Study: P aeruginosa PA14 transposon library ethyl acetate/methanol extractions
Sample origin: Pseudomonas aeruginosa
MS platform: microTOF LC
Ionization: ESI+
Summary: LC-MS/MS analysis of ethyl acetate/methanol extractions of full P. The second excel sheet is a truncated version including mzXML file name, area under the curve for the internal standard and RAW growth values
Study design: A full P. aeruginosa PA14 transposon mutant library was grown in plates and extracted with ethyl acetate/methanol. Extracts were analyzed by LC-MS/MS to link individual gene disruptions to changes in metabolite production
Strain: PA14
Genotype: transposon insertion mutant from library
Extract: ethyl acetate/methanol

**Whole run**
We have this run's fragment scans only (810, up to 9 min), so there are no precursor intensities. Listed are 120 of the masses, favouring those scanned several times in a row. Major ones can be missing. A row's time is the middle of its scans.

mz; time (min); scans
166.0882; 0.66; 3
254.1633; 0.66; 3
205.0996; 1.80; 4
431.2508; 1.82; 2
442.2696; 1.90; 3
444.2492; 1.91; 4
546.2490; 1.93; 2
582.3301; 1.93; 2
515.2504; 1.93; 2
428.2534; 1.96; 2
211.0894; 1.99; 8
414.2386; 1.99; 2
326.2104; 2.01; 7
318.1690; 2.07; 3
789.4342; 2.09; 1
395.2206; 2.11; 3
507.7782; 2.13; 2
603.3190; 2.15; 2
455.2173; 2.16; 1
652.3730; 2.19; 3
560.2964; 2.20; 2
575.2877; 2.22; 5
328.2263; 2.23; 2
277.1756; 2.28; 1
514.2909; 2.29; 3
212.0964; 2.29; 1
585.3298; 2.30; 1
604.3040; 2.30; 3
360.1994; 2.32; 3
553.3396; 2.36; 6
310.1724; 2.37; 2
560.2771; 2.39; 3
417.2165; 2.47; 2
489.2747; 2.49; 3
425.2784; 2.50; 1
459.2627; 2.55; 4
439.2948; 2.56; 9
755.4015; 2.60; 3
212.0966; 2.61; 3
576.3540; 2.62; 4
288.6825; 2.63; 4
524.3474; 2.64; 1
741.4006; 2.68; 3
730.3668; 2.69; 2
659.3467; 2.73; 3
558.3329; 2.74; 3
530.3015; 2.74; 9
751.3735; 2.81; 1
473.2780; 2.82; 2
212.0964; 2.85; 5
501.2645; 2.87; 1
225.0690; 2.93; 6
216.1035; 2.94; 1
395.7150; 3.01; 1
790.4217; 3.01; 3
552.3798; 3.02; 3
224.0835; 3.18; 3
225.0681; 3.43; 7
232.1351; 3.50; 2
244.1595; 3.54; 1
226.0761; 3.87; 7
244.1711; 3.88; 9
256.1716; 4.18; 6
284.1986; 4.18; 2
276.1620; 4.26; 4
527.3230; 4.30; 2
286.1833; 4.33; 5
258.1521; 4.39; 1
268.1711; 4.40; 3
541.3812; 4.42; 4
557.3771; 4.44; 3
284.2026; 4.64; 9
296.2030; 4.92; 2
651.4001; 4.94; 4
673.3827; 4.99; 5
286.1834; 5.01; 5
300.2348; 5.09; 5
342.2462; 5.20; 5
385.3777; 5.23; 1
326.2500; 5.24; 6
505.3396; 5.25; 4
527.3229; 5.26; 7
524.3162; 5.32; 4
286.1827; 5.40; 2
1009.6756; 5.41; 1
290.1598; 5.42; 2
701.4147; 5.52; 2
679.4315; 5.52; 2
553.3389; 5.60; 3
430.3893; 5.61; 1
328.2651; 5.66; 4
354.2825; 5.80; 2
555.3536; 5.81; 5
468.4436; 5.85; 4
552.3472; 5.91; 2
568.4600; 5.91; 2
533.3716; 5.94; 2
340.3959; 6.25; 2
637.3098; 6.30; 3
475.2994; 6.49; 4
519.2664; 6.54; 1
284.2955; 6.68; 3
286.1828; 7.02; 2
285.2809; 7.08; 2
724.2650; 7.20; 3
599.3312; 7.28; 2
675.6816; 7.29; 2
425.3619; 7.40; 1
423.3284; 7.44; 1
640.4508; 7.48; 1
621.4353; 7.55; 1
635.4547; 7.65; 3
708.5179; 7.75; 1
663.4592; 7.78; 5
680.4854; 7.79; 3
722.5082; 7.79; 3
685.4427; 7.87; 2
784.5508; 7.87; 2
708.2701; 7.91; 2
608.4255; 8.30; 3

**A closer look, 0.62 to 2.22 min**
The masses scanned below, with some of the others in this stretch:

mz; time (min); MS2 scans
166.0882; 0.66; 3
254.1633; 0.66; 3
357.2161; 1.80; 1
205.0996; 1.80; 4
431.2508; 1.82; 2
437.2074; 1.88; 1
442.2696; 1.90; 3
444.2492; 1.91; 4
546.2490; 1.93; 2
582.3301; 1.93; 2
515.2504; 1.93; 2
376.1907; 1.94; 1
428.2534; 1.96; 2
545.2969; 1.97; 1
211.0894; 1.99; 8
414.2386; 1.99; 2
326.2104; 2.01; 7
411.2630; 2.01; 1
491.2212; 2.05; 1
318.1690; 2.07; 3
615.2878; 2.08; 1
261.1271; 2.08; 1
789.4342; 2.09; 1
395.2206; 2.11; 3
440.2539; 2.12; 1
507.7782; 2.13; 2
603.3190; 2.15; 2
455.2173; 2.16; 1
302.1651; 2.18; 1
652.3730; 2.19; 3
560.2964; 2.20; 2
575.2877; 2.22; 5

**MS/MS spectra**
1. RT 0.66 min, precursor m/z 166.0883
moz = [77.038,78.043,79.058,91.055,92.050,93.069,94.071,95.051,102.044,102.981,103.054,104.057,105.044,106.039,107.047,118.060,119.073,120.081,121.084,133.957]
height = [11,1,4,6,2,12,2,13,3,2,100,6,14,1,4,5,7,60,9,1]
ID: Tentatively Phenylalanine, NC(Cc1ccccc1)C(=O)O (C9H11NO2, [M+H]+). (p = 0.66).
Peaks: m/z 77.038 C6H5+ (loss of C3H7NO2); m/z 91.055 C7H7+ (loss of C2H5NO2); m/z 93.069 C7H9+ (loss of C2H3NO2); m/z 95.051 C6H7O+ (loss of C3H5NO); m/z 103.054 C8H7+ (loss of CH5NO2); m/z 120.081 C8H10N+ (loss of CH2O2)
Structure candidates for C9H11NO2 [M+H]+, most likely first: Phenylalanine, NC(Cc1ccccc1)C(=O)O, p=66%; other, p=34%

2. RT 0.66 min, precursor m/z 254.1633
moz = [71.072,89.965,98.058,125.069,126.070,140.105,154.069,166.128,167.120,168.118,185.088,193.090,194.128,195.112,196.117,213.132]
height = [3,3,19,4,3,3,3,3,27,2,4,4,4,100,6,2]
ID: Likely formula C11H19N5O2 ([M+H]+, ion C11H20N5O2+). This scan alone may not settle the call. (p = 0.78).
Peaks: m/z 167.120 C9H15N2O+ (loss of C2H5N3O); m/z 195.112 C10H15N2O2+ (loss of CH5N3)
Structure candidates for C11H19N5O2 [M+H]+, most likely first: Verpacamide A, NC(N)=NCCCC1NC(=O)C2CCCN2C1=O, p=34%; other, p=66%

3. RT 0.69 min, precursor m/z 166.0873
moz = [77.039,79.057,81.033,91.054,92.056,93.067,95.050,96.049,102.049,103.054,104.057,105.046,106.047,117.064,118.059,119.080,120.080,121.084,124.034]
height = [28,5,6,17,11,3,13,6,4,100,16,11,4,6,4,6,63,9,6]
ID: Tentatively Phenylalanine, NC(Cc1ccccc1)C(=O)O (C9H11NO2, [M+H]+). (p = 0.66).
Peaks: m/z 77.039 C6H5+ (loss of C3H7NO2); m/z 81.033 C5H5O+ (loss of C4H7NO); m/z 91.054 C7H7+ (loss of C2H5NO2); m/z 95.050 C6H7O+ (loss of C3H5NO); m/z 103.054 C8H7+ (loss of CH5NO2); m/z 120.080 C8H10N+ (loss of CH2O2)
Structure candidates for C9H11NO2 [M+H]+, most likely first: Phenylalanine, NC(Cc1ccccc1)C(=O)O, p=66%; other, p=34%

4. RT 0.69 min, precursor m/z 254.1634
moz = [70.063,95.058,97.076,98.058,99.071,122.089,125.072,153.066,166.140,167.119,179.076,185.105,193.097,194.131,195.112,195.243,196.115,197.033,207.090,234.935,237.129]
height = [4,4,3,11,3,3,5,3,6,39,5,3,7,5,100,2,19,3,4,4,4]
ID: Likely formula C11H19N5O2 ([M+H]+, ion C11H20N5O2+). This scan alone may not settle the call. (p = 0.82).
Peaks: m/z 70.063 C4H8N+ (loss of C7H12N4O2); m/z 125.072 C6H9N2O+ (loss of C5H11N3O); m/z 167.119 C9H15N2O+ (loss of C2H5N3O); m/z 193.097 C10H13N2O2+ (loss of CH7N3); m/z 194.131 C10H16N3O+ (loss of CH4N2O); m/z 195.112 C10H15N2O2+ (loss of CH5N3)
Structure candidates for C11H19N5O2 [M+H]+, most likely first: Verpacamide A, NC(N)=NCCCC1NC(=O)C2CCCN2C1=O, p=39%; other, p=61%

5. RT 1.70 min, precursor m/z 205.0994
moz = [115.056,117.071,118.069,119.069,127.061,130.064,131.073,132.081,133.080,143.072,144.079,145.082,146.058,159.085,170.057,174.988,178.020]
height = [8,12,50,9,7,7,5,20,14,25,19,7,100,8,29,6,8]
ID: Tentatively Tryptophan, NC(Cc1c[nH]c2ccccc12)C(=O)O (C11H12N2O2, [M+H]+). Some main peaks are unassigned, so the spectrum may be mixed.

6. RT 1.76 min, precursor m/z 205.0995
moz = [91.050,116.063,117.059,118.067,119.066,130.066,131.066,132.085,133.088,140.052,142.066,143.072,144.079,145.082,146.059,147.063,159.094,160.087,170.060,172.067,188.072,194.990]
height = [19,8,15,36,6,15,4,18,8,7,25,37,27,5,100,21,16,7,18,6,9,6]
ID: Likely Tryptophan, NC(Cc1c[nH]c2ccccc12)C(=O)O (C11H12N2O2, [M+H]+). (p = 0.71). Class: Indoles and derivatives.
Peaks: m/z 91.050 C2H7N2O2+ (loss of C9H6); m/z 118.067 C8H8N+ (loss of C3H5NO2); m/z 130.066 C9H8N+ indolylmethyl (quinolinium); m/z 142.066 C10H8N+ (loss of CH5NO2); m/z 144.079 C10H10N+ (loss of CH3NO2); m/z 146.059 C9H8NO+ (loss of C2H5NO); m/z 170.060 C11H8NO+ (loss of H2O + NH3); m/z 188.072 C11H10NO2+ (loss of NH3)
Structure candidates for C11H12N2O2 [M+H]+, most likely first: Tryptophan, NC(Cc1c[nH]c2ccccc12)C(=O)O, p=71%; other, p=29%

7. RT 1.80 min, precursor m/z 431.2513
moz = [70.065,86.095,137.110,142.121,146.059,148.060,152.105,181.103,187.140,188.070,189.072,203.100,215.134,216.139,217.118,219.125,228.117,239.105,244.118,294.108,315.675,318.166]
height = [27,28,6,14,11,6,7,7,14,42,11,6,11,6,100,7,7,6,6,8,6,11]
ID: Likely formula C19H34N4O7 ([M+H]+, ion C19H35N4O7+). (p = 0.92). Class: Polypeptides. This scan alone may not settle the call.
Peaks: m/z 70.065 C4H8N+; m/z 86.095 C5H12N+; m/z 148.060 C5H10NO4+; m/z 181.103 C14H13+; m/z 188.070 C11H10NO2+; m/z 203.100 C8H15N2O4+; m/z 216.139 C14H18NO+; m/z 217.118 C9H17N2O4+; m/z 228.117 C6H18N3O6+; m/z 244.118 C11H18NO5+ (loss of C8H17N3O2)

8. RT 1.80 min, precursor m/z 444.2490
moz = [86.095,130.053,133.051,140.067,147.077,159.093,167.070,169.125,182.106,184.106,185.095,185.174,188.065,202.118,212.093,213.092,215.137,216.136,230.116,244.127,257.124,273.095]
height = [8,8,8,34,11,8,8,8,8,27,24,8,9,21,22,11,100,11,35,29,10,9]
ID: Likely formula C19H33N5O7 ([M+H]+, ion C19H34N5O7+). This scan alone may not settle the call. (p = 0.87).
Peaks: m/z 86.095 C5H12N+; m/z 147.077 C5H11N2O3+; m/z 159.093 C10H11N2+; m/z 167.070 C9H11O3+; m/z 184.106 C8H14N3O2+; m/z 185.095 C13H13O+; m/z 185.174 C9H21N4+; m/z 188.065 C6H10N3O4+; m/z 202.118 C8H16N3O3+; m/z 213.092 C14H13O2+; m/z 257.124 C10H17N4O4+ (loss of C9H17NO3); m/z 273.095 C12H17O7+ (loss of C7H17N5)

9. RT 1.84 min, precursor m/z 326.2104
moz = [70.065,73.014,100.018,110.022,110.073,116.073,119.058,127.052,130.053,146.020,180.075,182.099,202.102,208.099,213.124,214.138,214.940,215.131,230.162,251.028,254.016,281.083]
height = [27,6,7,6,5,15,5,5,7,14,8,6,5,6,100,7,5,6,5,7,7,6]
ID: Ion formula probably C16H28N3O4+. (p = 0.56).
Peaks: m/z 70.065 C4H8N+; m/z 110.022 C5H4NO2+; m/z 127.052 C5H7N2O2+ (loss of C11H21NO2); m/z 146.020 C3H4N3O4+ (loss of C13H24); m/z 180.075 C8H10N3O2+ (loss of C8H18O2); m/z 213.124 C10H17N2O3+ (loss of C6H11NO)
Structure candidates for C16H27N3O4 [M+H]+, most likely first: Ile-Pro-Pro, CCC(C)C(N)C(=O)N1CCCC1C(=O)N1CCCC1C(=O)O, p=39%; Leu-Pro-Pro, CC(C)CC(N)C(=O)N1CCCC1C(=O)N1CCCC1C(=O)O, p=11%; other, p=50%

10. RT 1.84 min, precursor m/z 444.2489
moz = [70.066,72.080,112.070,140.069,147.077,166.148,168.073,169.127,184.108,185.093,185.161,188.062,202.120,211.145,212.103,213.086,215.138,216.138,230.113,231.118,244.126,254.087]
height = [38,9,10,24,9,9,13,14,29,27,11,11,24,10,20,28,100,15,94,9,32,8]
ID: Likely formula C19H33N5O7 ([M+H]+, ion C19H34N5O7+). (p = 0.87).
Peaks: m/z 70.066 C4H8N+; m/z 72.080 C4H10N+; m/z 147.077 C5H11N2O3+; m/z 184.108 C8H14N3O2+; m/z 185.093 C8H13N2O3+; m/z 211.145 C11H19N2O2+; m/z 212.103 C9H14N3O3+; m/z 213.086 C9H13N2O4+; m/z 215.138 C10H19N2O3+; m/z 230.113 C9H16N3O4+; m/z 244.126 C5H18N5O6+; m/z 254.087 C9H12N5O4+ (loss of C10H22O3)
Structure candidates for C19H33N5O7 [M+H]+, most likely first: CC(C)C(NC(=O)C1CCCN1C(=O)C(NC(=O)C(N)CCC(N)=O)C(C)O)C(=O)O (in silico), p=14%; CC(C)C(NC(=O)C1CCCN1C(=O)C(CCC(N)=O)NC(=O)C(N)C(C)O)C(=O)O (in silico), p=3%; other, p=83%

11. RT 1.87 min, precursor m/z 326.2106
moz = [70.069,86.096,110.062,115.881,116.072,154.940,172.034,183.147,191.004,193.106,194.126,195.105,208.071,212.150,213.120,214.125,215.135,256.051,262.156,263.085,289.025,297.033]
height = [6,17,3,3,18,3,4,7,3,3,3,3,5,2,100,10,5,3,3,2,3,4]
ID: The ion is C16H28N3O4+. This scan alone may not settle the call. Some main peaks are unassigned, so the spectrum may be mixed.

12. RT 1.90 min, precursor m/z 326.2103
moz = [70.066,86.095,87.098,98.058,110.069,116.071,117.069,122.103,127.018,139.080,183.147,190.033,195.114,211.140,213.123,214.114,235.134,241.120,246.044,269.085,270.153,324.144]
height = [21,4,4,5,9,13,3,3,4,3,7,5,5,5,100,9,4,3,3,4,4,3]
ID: Tentatively Ile-Pro-Pro, CCC(C)C(N)C(=O)N1CCCC1C(=O)N1CCCC1C(=O)O or a related isomer (C16H27N3O4, [M+H]+). (p = 0.51). Class: Polypeptides.
Peaks: m/z 70.066 C4H8N+; m/z 116.071 C5H10NO2+; m/z 195.114 C10H15N2O2+ (loss of C6H13NO2); m/z 213.123 C10H17N2O3+ (loss of C6H11NO)
Structure candidates for C16H27N3O4 [M+H]+, most likely first: Ile-Pro-Pro, CCC(C)C(N)C(=O)N1CCCC1C(=O)N1CCCC1C(=O)O, p=34%; Leu-Pro-Pro, CC(C)CC(N)C(=O)N1CCCC1C(=O)N1CCCC1C(=O)O, p=30%; other, p=36%

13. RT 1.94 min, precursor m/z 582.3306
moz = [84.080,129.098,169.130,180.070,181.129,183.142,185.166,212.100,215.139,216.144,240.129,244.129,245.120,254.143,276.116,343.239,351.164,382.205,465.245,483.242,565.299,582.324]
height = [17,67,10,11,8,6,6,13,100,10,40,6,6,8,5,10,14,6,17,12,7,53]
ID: Likely formula C26H43N7O8 ([M+H]+, ion C26H44N7O8+). This scan alone may not settle the call. (p = 0.72).
Peaks: m/z 84.080 C5H10N+; m/z 181.129 C5H17N4O3+; m/z 185.166 C10H21N2O+; m/z 215.139 C10H19N2O3+; m/z 240.129 C6H18N5O5+; m/z 254.143 C7H20N5O5+; m/z 343.239 C21H31N2O2+; m/z 483.242 C22H35N4O8+ (loss of C4H9N3); m/z 565.299 C26H41N6O8+ (loss of NH3); m/z 582.324 C26H44N7O8+ (precursor)

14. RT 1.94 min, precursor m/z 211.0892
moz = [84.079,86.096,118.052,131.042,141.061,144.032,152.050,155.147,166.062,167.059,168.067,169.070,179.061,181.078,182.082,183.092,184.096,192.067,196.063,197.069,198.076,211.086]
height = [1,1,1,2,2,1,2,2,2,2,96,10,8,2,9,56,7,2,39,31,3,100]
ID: Likely Pyocyanin, C[n+]1c2ccccc2nc2c([O-])cccc21 (C13H10N2O, [M+H]+). (p = 0.89). Class: Diazanaphthalenes.
Peaks: m/z 179.061 C12H7N2+ (loss of CH4O); m/z 183.092 C12H11N2+ (loss of CO); m/z 197.069 C12H9N2O+ (loss of CH2); m/z 211.086 C13H11N2O+ (precursor)
Structure candidates for C13H10N2O [M+H]+, most likely first: Pyocyanin, C[n+]1c2ccccc2nc2c([O-])cccc21, p=89%; other, p=11%

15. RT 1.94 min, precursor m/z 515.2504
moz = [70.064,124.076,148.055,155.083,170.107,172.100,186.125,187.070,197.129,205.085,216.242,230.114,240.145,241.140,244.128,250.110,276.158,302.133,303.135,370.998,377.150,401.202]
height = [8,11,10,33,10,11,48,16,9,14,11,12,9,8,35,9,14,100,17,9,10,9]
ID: Likely formula C21H34N6O9 ([M+H]+, ion C21H35N6O9+). (p = 0.93). Class: Carboxylic acids and derivatives. This scan alone may not settle the call.
Peaks: m/z 70.064 C4H8N+; m/z 124.076 C7H10NO+; m/z 155.083 C7H11N2O2+; m/z 187.070 C7H11N2O4+; m/z 197.129 C10H17N2O2+; m/z 216.242 C12H30N3+; m/z 230.114 C9H16N3O4+; m/z 250.110 C14H12N5+
Structure candidates for C21H34N6O9 [M+H]+, most likely first: CC(C)C(NC(=O)C(N)CC(N)=O)C(=O)N1CCCC1C(=O)NCC(=O)NC(CCC(=O)O)C(=O)O (in silico), p=19%; other, p=81%

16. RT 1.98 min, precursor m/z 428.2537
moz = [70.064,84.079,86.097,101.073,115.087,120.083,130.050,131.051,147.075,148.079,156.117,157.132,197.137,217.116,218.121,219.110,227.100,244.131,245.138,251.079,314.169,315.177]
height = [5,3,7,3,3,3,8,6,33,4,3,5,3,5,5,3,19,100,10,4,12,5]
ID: Likely formula C19H33N5O6 ([M+H]+, ion C19H34N5O6+). (p = 0.88). Class: Polypeptides. This scan alone may not settle the call.
Peaks: m/z 70.064 C4H8N+; m/z 86.097 C5H12N+; m/z 130.050 C5H8NO3+; m/z 147.075 C5H11N2O3+; m/z 244.131 C10H18N3O4+ (loss of C9H16N2O2); m/z 245.138 C12H21O5+ (loss of C7H13N5O); m/z 314.169 C14H24N3O5+ (loss of C5H10N2O); m/z 315.177 C16H27O6+ (loss of C3H7N5)
Structure candidates for C19H33N5O6 [M+H]+, most likely first: CCC(C)C(NC(=O)C(C)N)C(=O)N1CCCC1C(=O)NC(CCC(N)=O)C(=O)O (in silico), p=11%; CC(C)CC(NC(=O)C(C)N)C(=O)N1CCCC1C(=O)NC(CCC(N)=O)C(=O)O (in silico), p=7%; other, p=82%

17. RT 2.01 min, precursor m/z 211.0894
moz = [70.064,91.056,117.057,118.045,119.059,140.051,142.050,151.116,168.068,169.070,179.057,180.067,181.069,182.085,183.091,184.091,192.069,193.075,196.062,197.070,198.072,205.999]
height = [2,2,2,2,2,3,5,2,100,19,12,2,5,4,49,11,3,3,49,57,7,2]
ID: Likely Pyocyanin, C[n+]1c2ccccc2nc2c([O-])cccc21 (C13H10N2O, [M+H]+). (p = 0.88). Class: Diazanaphthalenes.
Peaks: m/z 183.091 C12H11N2+ (loss of CO); m/z 197.070 C12H9N2O+ (loss of CH2)
Structure candidates for C13H10N2O [M+H]+, most likely first: Pyocyanin, C[n+]1c2ccccc2nc2c([O-])cccc21, p=88%; other, p=12%

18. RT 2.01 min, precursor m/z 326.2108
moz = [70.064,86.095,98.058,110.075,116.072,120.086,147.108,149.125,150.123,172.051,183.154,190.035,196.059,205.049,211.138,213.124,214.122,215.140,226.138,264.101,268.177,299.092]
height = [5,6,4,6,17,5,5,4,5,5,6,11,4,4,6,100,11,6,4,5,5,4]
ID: Likely formula C16H27N3O4 ([M+H]+, ion C16H28N3O4+). This scan alone may not settle the call. (p = 0.71).
Peaks: m/z 70.064 C4H8N+; m/z 86.095 C5H12N+; m/z 98.058 C5H8NO+; m/z 116.072 C5H10NO2+; m/z 150.123 C5H16N3O2+ (loss of C11H12O2); m/z 172.051 C9H6N3O+; m/z 196.059 C9H10NO4+ (loss of C7H18N2); m/z 213.124 C10H17N2O3+ (loss of C6H11NO); m/z 214.122 C14H16NO+; m/z 215.140 C10H19N2O3+ (loss of C6H9NO)
Structure candidates for C16H27N3O4 [M+H]+, most likely first: Ile-Pro-Pro, CCC(C)C(N)C(=O)N1CCCC1C(=O)N1CCCC1C(=O)O, p=23%; Leu-Pro-Pro, CC(C)CC(N)C(=O)N1CCCC1C(=O)N1CCCC1C(=O)O, p=22%; other, p=55%

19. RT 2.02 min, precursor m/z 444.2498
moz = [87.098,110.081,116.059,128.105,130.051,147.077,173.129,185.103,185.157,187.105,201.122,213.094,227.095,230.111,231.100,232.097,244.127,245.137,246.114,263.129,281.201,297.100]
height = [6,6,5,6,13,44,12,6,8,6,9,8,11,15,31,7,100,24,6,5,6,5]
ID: Likely formula C19H33N5O7 ([M+H]+, ion C19H34N5O7+). This scan alone may not settle the call. (p = 0.88).
Peaks: m/z 130.051 C5H8NO3+; m/z 147.077 C5H11N2O3+; m/z 173.129 C8H17N2O2+; m/z 185.103 C7H13N4O2+; m/z 201.122 C9H17N2O3+; m/z 232.097 C13H14NO3+; m/z 245.137 C12H21O5+ (loss of C7H13N5O2); m/z 263.129 C15H19O4+ (loss of C4H15N5O3); m/z 297.100 C14H17O7+ (loss of C5H17N5)
Structure candidates for C19H33N5O7 [M+H]+, most likely first: CC(C)C(NC(=O)C(N)C(C)O)C(=O)N1CCCC1C(=O)NC(CCC(N)=O)C(=O)O (in silico), p=6%; CCC(C)C(NC(=O)C(N)CO)C(=O)N1CCCC1C(=O)NC(CCC(N)=O)C(=O)O (in silico), p=4%; other, p=90%

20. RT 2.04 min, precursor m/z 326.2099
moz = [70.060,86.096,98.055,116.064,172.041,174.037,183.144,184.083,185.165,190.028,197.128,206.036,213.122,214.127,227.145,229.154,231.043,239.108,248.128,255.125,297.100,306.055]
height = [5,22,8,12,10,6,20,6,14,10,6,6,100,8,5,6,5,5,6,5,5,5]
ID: Ion formula probably C16H28N3O4+. (p = 0.56).
Peaks: m/z 86.096 C5H12N+; m/z 172.041 C10H6NO2+; m/z 185.165 C10H21N2O+ (loss of C6H7NO3); m/z 197.128 C10H17N2O2+ (loss of C6H11NO2); m/z 213.122 C10H17N2O3+ (loss of C6H11NO); m/z 229.154 C11H21N2O3+ (loss of C5H7NO); m/z 248.128 C14H18NO3+
Structure candidates for C16H27N3O4 [M+H]+, most likely first: Ile-Pro-Pro, CCC(C)C(N)C(=O)N1CCCC1C(=O)N1CCCC1C(=O)O, p=39%; Leu-Pro-Pro, CC(C)CC(N)C(=O)N1CCCC1C(=O)N1CCCC1C(=O)O, p=11%; other, p=50%

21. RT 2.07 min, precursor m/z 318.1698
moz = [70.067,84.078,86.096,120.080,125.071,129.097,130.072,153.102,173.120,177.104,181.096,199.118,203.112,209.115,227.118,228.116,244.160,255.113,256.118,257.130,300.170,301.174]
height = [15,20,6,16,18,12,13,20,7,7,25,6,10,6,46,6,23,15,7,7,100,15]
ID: Ion formula probably C18H24NO4+. This scan alone may not settle the call. Some main peaks are unassigned, so the spectrum may be mixed.

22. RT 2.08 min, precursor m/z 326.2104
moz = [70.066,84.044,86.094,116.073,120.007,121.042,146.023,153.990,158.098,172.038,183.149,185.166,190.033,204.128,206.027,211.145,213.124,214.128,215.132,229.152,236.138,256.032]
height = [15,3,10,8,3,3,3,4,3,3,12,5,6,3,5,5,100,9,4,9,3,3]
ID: Ion formula probably C16H28N3O4+. This scan alone may not settle the call. (p = 0.79).
Peaks: m/z 70.066 C4H8N+; m/z 183.149 C10H19N2O+ (loss of C6H9NO3); m/z 185.166 C10H21N2O+ (loss of C6H7NO3); m/z 211.145 C11H19N2O2+ (loss of C5H9NO2); m/z 213.124 C10H17N2O3+ (loss of C6H11NO); m/z 229.152 C11H21N2O3+ (loss of C5H7NO)
Structure candidates for C16H27N3O4 [M+H]+, most likely first: Ile-Pro-Pro, CCC(C)C(N)C(=O)N1CCCC1C(=O)N1CCCC1C(=O)O, p=22%; Leu-Pro-Pro, CC(C)CC(N)C(=O)N1CCCC1C(=O)N1CCCC1C(=O)O, p=21%; other, p=57%

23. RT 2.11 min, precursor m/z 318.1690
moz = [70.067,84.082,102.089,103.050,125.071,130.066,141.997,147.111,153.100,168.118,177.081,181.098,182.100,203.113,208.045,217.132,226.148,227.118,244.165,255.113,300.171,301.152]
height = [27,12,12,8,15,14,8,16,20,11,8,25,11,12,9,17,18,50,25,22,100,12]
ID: Ion formula probably C18H24NO4+. This scan alone may not settle the call. Some main peaks are unassigned, so the spectrum may be mixed.

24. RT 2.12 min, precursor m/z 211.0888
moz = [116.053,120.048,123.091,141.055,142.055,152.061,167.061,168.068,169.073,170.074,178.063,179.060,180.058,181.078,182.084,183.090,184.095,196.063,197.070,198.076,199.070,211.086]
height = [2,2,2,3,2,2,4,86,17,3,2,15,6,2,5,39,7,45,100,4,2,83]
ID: Likely Pyocyanin, C[n+]1c2ccccc2nc2c([O-])cccc21 (C13H10N2O, [M+H]+). (p = 0.87). Class: Diazanaphthalenes.
Peaks: m/z 179.060 C12H7N2+ (loss of CH4O); m/z 183.090 C12H11N2+ (loss of CO); m/z 197.070 C12H9N2O+ (loss of CH2); m/z 211.086 C13H11N2O+ (precursor)
Structure candidates for C13H10N2O [M+H]+, most likely first: Pyocyanin, C[n+]1c2ccccc2nc2c([O-])cccc21, p=87%; other, p=13%

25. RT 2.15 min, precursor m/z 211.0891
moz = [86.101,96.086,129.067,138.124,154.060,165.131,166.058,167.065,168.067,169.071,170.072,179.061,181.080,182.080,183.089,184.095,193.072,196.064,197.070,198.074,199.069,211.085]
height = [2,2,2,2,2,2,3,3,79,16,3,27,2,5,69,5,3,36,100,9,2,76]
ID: Tentatively Pyocyanin, C[n+]1c2ccccc2nc2c([O-])cccc21 (C13H10N2O, [M+H]+). (p = 0.52). Class: Diazanaphthalenes.
Peaks: m/z 179.061 C12H7N2+ (loss of CH4O); m/z 197.070 C12H9N2O+ (loss of CH2); m/z 211.085 C13H11N2O+ (precursor)
Structure candidates, most likely first: Pyocyanin, C[n+]1c2ccccc2nc2c([O-])cccc21 as [M+H]+, p=52%; C[n+]1c2ccccc2nc2cc(O)ccc21 as [M]+, p=5%; other, p=43%

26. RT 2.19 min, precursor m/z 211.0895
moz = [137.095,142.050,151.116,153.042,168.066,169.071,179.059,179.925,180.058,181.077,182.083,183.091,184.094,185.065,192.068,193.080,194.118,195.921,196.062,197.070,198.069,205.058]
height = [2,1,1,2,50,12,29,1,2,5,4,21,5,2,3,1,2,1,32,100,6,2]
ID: Tentatively Pyocyanin, C[n+]1c2ccccc2nc2c([O-])cccc21 (C13H10N2O, [M+H]+). (p = 0.52). Class: Diazanaphthalenes.
Peaks: m/z 179.059 C12H7N2+ (loss of CH4O); m/z 181.077 C12H9N2+ (loss of CH2O); m/z 183.091 C12H11N2+ (loss of CO); m/z 197.070 C12H9N2O+ (loss of CH2)
Structure candidates, most likely first: Pyocyanin, C[n+]1c2ccccc2nc2c([O-])cccc21 as [M+H]+, p=52%; C[n+]1c2ccccc2nc2cc(O)ccc21 as [M]+, p=5%; other, p=43%

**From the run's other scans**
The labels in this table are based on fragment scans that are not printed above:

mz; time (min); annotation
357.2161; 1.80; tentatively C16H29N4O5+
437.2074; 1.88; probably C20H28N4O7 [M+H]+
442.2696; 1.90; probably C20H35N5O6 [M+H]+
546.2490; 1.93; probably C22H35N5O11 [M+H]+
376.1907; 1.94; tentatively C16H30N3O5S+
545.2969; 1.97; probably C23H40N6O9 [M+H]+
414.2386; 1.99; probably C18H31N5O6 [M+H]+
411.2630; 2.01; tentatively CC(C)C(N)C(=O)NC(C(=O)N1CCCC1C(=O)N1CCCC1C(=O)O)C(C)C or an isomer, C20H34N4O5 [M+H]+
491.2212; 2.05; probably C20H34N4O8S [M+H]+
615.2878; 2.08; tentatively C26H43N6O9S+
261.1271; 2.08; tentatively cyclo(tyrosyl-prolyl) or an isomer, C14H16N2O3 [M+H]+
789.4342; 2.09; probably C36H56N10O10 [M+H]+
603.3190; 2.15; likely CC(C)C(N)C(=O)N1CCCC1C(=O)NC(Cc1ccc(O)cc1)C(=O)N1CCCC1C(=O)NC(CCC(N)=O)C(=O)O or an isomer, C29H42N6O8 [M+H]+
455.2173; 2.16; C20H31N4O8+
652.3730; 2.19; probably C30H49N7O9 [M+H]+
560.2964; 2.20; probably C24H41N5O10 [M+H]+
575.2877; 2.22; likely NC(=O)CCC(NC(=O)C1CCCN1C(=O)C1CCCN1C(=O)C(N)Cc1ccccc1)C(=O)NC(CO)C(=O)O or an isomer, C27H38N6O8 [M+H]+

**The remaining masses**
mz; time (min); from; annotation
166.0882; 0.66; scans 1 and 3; tentatively Phenylalanine, C9H11NO2 [M+H]+
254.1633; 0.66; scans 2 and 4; probably C11H19N5O2 [M+H]+
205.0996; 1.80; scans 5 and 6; likely Tryptophan, C11H12N2O2 [M+H]+
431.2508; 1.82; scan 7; probably C19H34N4O7 [M+H]+
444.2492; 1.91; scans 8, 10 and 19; probably C19H33N5O7 [M+H]+
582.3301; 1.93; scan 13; probably C26H43N7O8 [M+H]+
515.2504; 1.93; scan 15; probably C21H34N6O9 [M+H]+
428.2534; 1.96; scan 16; probably C19H33N5O6 [M+H]+
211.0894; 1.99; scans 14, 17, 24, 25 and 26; likely Pyocyanin, C13H10N2O [M+H]+
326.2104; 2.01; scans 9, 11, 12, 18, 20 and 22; tentatively Ile-Pro-Pro or an isomer, C16H27N3O4 [M+H]+
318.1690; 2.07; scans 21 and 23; tentatively C18H24NO4+ (the spectrum may be mixed)
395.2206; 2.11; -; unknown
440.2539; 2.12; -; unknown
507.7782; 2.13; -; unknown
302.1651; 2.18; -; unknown